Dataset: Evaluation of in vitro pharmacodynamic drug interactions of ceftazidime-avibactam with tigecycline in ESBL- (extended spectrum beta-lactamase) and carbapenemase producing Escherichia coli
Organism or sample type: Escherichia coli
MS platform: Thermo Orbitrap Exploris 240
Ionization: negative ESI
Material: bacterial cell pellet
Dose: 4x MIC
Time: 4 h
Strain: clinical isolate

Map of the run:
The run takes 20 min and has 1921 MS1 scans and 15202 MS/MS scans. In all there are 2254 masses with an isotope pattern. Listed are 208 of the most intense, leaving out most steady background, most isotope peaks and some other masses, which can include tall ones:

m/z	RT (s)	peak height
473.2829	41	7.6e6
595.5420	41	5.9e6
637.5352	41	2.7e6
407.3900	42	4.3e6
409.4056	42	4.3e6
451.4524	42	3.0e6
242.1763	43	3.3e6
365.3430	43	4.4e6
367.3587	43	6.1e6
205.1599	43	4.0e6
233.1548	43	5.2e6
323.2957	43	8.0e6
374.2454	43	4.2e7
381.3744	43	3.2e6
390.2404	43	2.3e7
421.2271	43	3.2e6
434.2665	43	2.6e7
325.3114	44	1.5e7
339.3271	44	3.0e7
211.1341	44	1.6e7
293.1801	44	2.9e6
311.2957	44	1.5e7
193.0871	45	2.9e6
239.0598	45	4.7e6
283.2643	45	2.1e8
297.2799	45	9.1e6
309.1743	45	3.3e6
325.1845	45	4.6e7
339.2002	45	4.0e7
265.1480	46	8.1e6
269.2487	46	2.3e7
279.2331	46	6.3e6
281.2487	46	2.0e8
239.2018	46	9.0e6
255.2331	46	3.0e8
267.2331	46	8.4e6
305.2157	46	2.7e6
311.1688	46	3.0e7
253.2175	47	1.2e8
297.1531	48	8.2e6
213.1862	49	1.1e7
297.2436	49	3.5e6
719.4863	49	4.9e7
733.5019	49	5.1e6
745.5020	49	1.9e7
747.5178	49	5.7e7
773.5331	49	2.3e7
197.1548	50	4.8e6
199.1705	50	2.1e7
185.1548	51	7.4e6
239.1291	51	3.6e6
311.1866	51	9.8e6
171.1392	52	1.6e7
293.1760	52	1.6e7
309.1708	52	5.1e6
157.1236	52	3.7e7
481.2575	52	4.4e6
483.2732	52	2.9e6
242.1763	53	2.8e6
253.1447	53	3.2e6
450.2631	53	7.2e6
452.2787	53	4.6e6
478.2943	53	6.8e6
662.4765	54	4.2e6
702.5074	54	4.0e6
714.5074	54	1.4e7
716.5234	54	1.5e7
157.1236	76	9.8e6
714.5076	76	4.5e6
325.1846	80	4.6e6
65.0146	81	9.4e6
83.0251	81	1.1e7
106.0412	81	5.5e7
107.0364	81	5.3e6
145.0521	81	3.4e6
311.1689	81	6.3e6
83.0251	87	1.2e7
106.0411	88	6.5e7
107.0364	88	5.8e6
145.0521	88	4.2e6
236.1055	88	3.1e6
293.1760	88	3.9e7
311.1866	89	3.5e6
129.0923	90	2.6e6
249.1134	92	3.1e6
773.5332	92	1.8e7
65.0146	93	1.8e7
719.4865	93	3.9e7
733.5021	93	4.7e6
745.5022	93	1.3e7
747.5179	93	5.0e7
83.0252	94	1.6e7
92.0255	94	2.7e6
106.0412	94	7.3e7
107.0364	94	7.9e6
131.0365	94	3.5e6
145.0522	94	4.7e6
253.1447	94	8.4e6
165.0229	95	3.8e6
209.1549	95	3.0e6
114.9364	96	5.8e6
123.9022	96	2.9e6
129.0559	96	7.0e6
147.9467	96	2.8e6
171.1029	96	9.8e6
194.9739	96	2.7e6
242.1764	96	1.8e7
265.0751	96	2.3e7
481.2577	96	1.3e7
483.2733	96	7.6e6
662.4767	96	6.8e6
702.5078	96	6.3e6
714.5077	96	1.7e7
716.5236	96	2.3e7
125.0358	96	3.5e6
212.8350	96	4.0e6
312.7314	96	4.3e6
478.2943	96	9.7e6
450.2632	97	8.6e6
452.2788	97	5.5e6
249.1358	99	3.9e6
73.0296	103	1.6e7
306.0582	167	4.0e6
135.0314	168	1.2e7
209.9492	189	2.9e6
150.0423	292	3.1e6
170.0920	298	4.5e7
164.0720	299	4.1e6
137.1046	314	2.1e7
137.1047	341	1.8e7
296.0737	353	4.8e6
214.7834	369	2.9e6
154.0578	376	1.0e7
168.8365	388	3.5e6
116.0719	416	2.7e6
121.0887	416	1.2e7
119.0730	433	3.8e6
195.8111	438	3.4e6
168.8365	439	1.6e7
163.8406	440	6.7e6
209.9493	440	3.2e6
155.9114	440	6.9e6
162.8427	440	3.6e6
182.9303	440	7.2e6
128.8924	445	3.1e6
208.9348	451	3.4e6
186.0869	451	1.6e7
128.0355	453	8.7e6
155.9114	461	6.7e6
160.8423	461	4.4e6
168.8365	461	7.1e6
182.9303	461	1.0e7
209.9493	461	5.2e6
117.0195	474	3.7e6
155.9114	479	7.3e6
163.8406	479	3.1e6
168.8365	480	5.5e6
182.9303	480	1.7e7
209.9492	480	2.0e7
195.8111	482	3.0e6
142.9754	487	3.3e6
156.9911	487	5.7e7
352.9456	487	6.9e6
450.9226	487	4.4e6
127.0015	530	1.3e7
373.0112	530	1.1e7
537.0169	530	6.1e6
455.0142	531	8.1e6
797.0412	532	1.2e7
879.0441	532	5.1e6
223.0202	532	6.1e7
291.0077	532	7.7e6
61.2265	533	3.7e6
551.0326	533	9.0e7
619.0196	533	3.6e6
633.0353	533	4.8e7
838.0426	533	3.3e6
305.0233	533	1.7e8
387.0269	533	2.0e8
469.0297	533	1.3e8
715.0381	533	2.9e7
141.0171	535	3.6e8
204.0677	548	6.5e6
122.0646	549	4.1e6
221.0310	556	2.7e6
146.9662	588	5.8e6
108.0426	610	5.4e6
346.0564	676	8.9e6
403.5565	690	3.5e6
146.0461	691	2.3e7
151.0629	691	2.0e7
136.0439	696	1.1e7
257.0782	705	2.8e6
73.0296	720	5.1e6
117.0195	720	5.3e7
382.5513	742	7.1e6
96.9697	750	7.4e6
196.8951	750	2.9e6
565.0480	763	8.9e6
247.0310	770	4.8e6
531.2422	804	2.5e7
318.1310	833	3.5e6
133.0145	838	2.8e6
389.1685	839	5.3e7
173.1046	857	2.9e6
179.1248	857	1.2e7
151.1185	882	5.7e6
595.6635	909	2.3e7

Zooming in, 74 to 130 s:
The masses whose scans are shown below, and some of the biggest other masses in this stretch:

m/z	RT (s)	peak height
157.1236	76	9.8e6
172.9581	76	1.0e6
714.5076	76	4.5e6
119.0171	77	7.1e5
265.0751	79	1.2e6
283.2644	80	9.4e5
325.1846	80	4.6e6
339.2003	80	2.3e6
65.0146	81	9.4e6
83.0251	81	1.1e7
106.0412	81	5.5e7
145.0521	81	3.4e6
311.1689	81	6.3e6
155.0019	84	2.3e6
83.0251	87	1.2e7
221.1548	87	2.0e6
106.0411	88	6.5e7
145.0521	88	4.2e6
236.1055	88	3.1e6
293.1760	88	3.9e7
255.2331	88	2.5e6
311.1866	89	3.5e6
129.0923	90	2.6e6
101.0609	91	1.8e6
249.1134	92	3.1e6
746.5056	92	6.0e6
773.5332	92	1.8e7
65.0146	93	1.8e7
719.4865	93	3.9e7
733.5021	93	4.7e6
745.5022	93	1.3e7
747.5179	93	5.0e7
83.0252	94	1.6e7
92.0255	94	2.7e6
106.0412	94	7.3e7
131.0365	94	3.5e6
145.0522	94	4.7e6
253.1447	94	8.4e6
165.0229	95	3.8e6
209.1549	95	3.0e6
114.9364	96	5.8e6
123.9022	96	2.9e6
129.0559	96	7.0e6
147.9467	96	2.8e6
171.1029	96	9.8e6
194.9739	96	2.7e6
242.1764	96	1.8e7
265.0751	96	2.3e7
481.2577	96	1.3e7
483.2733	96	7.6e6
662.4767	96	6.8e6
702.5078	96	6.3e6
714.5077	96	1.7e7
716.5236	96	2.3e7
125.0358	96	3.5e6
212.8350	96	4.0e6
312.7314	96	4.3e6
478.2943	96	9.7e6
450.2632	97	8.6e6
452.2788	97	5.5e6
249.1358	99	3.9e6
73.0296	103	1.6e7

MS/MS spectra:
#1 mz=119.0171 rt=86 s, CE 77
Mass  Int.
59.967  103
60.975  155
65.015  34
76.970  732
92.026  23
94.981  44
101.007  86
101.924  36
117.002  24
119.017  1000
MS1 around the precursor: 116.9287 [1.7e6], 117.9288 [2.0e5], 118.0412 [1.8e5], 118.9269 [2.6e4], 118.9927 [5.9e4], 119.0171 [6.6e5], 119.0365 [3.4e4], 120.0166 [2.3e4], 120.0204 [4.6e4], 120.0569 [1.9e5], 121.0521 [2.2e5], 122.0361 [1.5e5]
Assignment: Ion formula probably C4H7O2S-.
Peaks: 60.975 CHOS- | 76.970 CHO2S- | 101.007 C4H5OS- | 119.017 C4H7O2S- precursor

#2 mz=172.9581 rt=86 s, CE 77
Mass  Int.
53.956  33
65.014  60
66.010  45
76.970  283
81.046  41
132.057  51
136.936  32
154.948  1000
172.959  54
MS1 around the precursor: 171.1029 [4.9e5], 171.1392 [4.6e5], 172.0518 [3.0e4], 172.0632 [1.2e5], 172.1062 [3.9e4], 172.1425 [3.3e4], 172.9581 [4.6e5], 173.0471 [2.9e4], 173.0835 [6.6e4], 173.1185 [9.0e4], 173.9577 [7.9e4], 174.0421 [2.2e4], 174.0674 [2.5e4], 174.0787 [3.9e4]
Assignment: Neutral losses: H2O to 154.948. Ranked ion formulas (unconfirmed): C5H2ClN2OS-, score 0.37. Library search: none.

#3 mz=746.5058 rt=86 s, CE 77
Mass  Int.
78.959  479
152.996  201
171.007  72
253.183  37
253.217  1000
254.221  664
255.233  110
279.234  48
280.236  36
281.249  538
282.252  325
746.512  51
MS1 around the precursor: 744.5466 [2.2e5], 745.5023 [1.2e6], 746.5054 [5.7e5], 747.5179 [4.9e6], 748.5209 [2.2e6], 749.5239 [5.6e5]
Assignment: Ion formula probably C40H74O10P-.

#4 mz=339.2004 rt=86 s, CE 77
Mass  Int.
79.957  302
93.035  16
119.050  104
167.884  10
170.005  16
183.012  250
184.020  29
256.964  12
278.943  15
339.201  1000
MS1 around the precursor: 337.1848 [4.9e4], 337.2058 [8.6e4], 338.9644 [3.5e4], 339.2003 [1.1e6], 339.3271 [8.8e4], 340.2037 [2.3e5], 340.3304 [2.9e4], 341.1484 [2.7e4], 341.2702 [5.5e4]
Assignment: Likely calcium adduct ion: CaC13H35N2O3S-.

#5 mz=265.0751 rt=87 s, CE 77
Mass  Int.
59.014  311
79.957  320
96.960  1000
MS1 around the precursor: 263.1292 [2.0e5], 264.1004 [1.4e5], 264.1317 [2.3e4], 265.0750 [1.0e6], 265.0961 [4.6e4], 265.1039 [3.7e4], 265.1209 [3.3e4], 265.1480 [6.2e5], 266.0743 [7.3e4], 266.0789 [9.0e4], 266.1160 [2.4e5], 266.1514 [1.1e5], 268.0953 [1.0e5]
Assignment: Ion formula probably C10H17O6S-.
Peaks: 59.014 C2H3O2- | 96.960 HO4S-

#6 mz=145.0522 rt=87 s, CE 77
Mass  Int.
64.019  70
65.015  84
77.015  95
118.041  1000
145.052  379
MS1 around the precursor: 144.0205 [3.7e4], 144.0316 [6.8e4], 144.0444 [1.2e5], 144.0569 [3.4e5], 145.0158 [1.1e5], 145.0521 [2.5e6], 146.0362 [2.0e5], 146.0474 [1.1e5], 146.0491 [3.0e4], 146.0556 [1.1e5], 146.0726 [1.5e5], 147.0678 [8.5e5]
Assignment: Likely formula C7H6N4 ([M-H]-, ion C7H5N4-). This scan alone may not settle the call.
Peaks: 64.019 C4H2N- | 65.015 C3HN2- | 77.015 C4HN2- | 118.041 C6H4N3- | 145.052 C7H5N4- precursor

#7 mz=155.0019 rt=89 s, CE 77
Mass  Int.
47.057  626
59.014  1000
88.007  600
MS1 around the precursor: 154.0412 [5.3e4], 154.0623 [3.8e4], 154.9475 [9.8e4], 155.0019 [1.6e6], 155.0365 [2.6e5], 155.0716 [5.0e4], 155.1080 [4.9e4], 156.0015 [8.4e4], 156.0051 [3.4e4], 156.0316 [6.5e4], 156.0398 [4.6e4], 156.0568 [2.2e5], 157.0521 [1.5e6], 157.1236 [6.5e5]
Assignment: Ion formula probably C3H7O5S-. This scan alone may not settle the call.

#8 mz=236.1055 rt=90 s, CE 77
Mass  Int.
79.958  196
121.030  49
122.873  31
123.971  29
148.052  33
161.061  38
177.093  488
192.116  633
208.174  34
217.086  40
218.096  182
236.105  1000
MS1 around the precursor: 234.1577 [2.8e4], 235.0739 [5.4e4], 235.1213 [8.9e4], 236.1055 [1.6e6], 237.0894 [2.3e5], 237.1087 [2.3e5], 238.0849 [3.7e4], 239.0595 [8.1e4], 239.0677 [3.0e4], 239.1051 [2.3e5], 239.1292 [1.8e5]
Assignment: Neutral losses: H2O to 218.096, CO2 to 192.116. No confident formula. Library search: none.

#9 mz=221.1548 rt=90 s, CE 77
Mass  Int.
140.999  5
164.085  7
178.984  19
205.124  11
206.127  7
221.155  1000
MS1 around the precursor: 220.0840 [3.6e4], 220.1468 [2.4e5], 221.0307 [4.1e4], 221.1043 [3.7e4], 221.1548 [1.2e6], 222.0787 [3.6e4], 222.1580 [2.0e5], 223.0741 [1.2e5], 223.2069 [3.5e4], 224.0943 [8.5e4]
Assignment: The ion is C14H21O2-. Possibly formed in the source.

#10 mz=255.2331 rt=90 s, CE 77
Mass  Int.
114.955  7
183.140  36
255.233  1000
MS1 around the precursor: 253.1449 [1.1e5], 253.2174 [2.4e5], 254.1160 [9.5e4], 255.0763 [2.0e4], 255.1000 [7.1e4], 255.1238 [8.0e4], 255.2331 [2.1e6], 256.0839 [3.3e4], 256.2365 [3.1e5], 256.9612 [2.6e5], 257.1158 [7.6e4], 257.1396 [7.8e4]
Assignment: The ion is C16H31O2-. This scan alone may not settle the call.
Peaks: 183.140 C11H19O2- | 255.233 C16H31O2- precursor

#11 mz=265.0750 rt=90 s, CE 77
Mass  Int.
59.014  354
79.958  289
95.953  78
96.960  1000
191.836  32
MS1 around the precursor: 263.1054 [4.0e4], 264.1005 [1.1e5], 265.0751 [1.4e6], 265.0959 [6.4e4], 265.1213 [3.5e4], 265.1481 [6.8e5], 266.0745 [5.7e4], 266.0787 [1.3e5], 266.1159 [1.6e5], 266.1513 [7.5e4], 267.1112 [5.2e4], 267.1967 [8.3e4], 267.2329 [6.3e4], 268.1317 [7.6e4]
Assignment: Ion formula probably C10H17O6S-.
Peaks: 59.014 C2H3O2- | 96.960 HO4S-

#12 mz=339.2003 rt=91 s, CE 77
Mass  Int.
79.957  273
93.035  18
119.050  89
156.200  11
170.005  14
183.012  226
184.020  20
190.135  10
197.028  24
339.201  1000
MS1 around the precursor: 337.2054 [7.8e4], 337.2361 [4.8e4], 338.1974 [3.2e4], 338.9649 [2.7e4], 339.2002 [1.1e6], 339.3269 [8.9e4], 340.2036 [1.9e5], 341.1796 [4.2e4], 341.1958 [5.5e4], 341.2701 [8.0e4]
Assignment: Likely calcium adduct ion: CaC13H35N2O3S-.

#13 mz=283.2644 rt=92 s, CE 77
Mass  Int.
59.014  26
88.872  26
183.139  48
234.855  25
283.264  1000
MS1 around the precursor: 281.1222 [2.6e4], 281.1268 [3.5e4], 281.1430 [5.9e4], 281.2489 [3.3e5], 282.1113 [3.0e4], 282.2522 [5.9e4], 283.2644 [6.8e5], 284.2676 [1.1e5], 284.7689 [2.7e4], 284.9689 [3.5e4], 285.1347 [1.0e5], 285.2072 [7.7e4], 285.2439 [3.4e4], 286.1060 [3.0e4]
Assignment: Likely formula C18H36O2 ([M-H]-, ion C18H35O2-).
Peaks: 59.014 C2H3O2- | 183.139 C11H19O2- | 283.264 C18H35O2- precursor
Structure candidates for C18H36O2 [M-H]-, most likely first: Palmityl acetate, CCCCCCCCCCCCCCCCOC(C)=O (28%) | not listed (72%)

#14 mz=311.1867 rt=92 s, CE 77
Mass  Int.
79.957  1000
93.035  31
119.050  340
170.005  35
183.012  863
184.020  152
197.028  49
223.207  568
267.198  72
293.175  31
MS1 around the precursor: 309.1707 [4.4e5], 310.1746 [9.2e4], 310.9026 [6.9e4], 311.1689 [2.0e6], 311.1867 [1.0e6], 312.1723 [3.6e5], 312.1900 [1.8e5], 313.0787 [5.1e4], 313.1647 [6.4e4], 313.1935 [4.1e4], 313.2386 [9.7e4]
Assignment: Likely formula C17H28O5 ([M-H]-, ion C17H27O5-). The spectrum may be mixed.

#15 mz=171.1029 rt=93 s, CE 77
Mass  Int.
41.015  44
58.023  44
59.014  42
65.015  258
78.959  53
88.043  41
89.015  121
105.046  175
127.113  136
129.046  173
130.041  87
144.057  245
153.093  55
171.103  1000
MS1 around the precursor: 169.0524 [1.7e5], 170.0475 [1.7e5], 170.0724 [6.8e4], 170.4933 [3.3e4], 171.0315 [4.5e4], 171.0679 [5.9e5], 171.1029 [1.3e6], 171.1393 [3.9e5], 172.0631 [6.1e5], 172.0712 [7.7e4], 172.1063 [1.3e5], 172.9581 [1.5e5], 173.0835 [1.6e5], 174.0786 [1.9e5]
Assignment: Ion formula probably C9H15O3-.

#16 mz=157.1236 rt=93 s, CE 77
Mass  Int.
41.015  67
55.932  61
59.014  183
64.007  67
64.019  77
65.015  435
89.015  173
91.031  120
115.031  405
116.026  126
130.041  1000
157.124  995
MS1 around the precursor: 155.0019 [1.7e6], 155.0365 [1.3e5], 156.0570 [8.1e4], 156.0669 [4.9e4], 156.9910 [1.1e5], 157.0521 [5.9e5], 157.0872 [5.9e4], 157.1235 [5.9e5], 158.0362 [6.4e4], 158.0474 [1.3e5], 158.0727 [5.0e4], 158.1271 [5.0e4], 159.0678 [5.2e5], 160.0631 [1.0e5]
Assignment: Likely formula C9H18O2 ([M-H]-, ion C9H17O2-). The spectrum may be mixed.

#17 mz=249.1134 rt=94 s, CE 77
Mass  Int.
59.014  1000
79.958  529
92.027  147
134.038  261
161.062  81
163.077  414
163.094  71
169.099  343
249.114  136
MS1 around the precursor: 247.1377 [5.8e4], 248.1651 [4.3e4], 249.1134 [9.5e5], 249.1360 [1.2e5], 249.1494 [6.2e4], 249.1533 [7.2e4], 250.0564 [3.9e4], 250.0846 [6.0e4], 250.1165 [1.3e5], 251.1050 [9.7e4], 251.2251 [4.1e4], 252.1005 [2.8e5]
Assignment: Likely formula C14H18O4 ([M-H]-, ion C14H17O4-).
Peaks: 59.014 C2H3O2- | 92.027 C6H4O-• | 134.038 C8H6O2-• | 161.062 C10H9O2- | 163.077 C10H11O2- | 249.114 C14H17O4- precursor

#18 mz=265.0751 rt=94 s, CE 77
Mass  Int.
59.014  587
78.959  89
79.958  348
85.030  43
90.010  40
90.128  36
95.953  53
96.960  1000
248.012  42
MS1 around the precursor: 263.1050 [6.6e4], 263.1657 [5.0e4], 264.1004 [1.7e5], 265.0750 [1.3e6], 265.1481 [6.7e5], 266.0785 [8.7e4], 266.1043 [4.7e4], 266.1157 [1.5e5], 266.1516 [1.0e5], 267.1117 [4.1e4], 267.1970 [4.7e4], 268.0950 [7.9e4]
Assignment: Ion formula probably C10H17O6S-.
Peaks: 59.014 C2H3O2- | 85.030 C4H5O2- | 96.960 HO4S-

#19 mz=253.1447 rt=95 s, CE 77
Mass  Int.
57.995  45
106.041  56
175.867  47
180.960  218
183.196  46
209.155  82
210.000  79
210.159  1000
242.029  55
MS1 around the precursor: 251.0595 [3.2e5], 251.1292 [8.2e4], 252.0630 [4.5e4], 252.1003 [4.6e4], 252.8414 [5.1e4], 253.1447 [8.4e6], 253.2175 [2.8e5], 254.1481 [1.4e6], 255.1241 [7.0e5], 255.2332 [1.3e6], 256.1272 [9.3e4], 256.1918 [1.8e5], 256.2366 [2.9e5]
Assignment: Ion formula probably C14H21O4-. Much of the strong signal is not assigned to this ion.

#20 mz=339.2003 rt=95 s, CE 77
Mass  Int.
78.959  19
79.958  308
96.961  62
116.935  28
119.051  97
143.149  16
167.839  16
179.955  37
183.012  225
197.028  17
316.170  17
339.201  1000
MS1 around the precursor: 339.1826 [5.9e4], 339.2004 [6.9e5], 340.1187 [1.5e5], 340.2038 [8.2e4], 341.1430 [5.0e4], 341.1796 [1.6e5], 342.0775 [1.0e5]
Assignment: Likely calcium adduct ion: CaC13H35N2O3S-.

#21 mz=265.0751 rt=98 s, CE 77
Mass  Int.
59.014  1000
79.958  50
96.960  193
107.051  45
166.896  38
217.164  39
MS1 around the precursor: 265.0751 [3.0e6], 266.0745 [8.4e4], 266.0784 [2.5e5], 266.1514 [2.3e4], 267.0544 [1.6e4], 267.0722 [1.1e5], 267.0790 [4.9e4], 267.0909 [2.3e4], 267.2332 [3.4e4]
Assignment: Likely formula C10H18O6S ([M-H]-, ion C10H17O6S-). This scan alone may not settle the call.
Peaks: 59.014 C2H3O2- | 96.960 HO4S- | 107.051 C7H7O-

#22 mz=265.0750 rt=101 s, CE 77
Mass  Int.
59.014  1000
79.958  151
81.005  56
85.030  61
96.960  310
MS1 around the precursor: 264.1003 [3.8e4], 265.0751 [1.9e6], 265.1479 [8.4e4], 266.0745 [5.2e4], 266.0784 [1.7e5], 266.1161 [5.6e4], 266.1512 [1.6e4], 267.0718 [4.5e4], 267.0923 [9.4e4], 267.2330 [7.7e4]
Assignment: Likely formula C10H18O6S ([M-H]-, ion C10H17O6S-). This scan alone may not settle the call.
Peaks: 59.014 C2H3O2- | 85.030 C4H5O2- | 96.960 HO4S-

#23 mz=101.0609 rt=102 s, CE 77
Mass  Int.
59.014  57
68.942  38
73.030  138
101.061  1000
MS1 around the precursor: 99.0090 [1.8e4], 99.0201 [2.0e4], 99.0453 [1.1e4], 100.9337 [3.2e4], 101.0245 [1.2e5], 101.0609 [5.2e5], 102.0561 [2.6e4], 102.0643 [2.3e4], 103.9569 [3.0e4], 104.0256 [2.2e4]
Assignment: Likely formula C5H10O2 ([M-H]-, ion C5H9O2-).
Peaks: 59.014 C2H3O2- | 73.030 C3H5O2- | 101.061 C5H9O2- precursor
Structure candidates for C5H10O2 [M-H]-, most likely first: 2-methylcyclobutane-1,1-diol, CC1CCC1(O)O (40%) | Pivalic acid, CC(C)(C)C(=O)O (12%) | not listed (48%)

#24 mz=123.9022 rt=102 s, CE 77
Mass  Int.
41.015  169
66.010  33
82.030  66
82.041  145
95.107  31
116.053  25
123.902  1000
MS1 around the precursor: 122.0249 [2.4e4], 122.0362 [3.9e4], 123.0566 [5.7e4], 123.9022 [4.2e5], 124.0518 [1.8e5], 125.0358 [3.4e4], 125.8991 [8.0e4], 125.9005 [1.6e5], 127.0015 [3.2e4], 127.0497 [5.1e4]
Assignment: No confident formula. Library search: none.

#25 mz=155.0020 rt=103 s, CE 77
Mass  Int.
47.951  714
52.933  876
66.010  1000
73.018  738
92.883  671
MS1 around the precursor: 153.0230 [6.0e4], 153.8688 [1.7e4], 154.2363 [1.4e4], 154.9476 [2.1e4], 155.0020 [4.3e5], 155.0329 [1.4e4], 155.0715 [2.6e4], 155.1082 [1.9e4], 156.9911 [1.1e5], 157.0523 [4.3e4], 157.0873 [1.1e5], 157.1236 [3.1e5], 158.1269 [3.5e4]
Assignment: Ion formula probably C3H7O5S-. This scan alone may not settle the call. Much of the strong signal is not assigned to this ion.

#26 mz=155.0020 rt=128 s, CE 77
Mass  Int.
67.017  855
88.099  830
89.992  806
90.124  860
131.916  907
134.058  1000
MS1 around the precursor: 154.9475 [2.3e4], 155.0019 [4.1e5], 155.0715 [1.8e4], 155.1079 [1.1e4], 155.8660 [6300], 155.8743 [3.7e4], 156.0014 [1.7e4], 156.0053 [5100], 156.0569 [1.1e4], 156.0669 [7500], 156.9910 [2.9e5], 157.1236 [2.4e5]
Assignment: Ion formula probably C3H7O5S-. This scan alone may not settle the call. Much of the strong signal is not assigned to this ion.

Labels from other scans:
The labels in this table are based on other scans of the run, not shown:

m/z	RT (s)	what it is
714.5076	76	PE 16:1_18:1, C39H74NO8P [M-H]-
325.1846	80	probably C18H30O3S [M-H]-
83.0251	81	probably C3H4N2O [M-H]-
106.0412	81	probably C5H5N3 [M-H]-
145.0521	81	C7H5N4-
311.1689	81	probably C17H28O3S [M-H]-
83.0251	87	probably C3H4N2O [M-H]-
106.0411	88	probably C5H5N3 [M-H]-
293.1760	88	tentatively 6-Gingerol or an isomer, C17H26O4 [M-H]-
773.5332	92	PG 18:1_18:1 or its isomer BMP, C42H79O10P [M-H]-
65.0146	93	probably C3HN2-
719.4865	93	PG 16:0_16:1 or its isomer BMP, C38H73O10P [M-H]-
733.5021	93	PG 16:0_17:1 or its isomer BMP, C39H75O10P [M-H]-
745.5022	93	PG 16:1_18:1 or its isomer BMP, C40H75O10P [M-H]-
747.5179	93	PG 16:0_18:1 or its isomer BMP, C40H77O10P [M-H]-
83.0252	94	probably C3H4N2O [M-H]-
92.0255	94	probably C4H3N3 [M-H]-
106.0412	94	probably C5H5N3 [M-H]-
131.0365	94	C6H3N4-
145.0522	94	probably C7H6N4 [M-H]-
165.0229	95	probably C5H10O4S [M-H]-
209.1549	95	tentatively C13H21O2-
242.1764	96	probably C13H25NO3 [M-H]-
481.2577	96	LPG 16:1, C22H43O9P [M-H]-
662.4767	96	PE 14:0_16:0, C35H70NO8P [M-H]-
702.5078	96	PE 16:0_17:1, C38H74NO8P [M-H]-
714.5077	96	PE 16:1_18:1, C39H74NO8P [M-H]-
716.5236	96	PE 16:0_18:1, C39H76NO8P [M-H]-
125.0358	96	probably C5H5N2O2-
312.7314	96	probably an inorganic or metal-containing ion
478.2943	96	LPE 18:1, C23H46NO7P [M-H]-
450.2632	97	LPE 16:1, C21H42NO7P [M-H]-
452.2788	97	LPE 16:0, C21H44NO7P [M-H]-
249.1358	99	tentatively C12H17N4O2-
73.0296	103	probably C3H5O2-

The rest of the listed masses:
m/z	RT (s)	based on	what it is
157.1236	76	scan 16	probably C9H18O2 [M-H]- (the spectrum may be mixed)
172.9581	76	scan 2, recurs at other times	not assigned (perhaps background, or a peak's tail)
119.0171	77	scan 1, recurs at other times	tentatively C4H7O2S- (perhaps background, or a peak's tail)
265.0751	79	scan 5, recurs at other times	tentatively C10H17O6S- (perhaps background, or a peak's tail)
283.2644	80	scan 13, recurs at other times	probably C18H36O2 [M-H]- (perhaps background, or a peak's tail)
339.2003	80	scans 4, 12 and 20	probably a calcium adduct ion
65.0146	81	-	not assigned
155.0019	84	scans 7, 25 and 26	tentatively C3H7O5S-
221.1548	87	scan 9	probably C14H21O2-
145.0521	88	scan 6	probably C7H6N4 [M-H]-
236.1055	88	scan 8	not assigned
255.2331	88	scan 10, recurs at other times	probably C16H31O2- (perhaps background, or a peak's tail)
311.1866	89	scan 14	probably C17H28O5 [M-H]- (the spectrum may be mixed)
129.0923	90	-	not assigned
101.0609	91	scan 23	probably C5H10O2 [M-H]-
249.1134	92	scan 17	probably C14H18O4 [M-H]-
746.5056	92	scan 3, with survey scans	probably an isotope peak of 745.5022
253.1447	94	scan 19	tentatively C14H21O4- (the spectrum may be mixed)
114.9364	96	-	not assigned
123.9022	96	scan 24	not assigned
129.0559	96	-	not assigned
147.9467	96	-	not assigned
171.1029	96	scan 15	tentatively C9H15O3-
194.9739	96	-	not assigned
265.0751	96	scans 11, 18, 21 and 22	probably C10H18O6S [M-H]-
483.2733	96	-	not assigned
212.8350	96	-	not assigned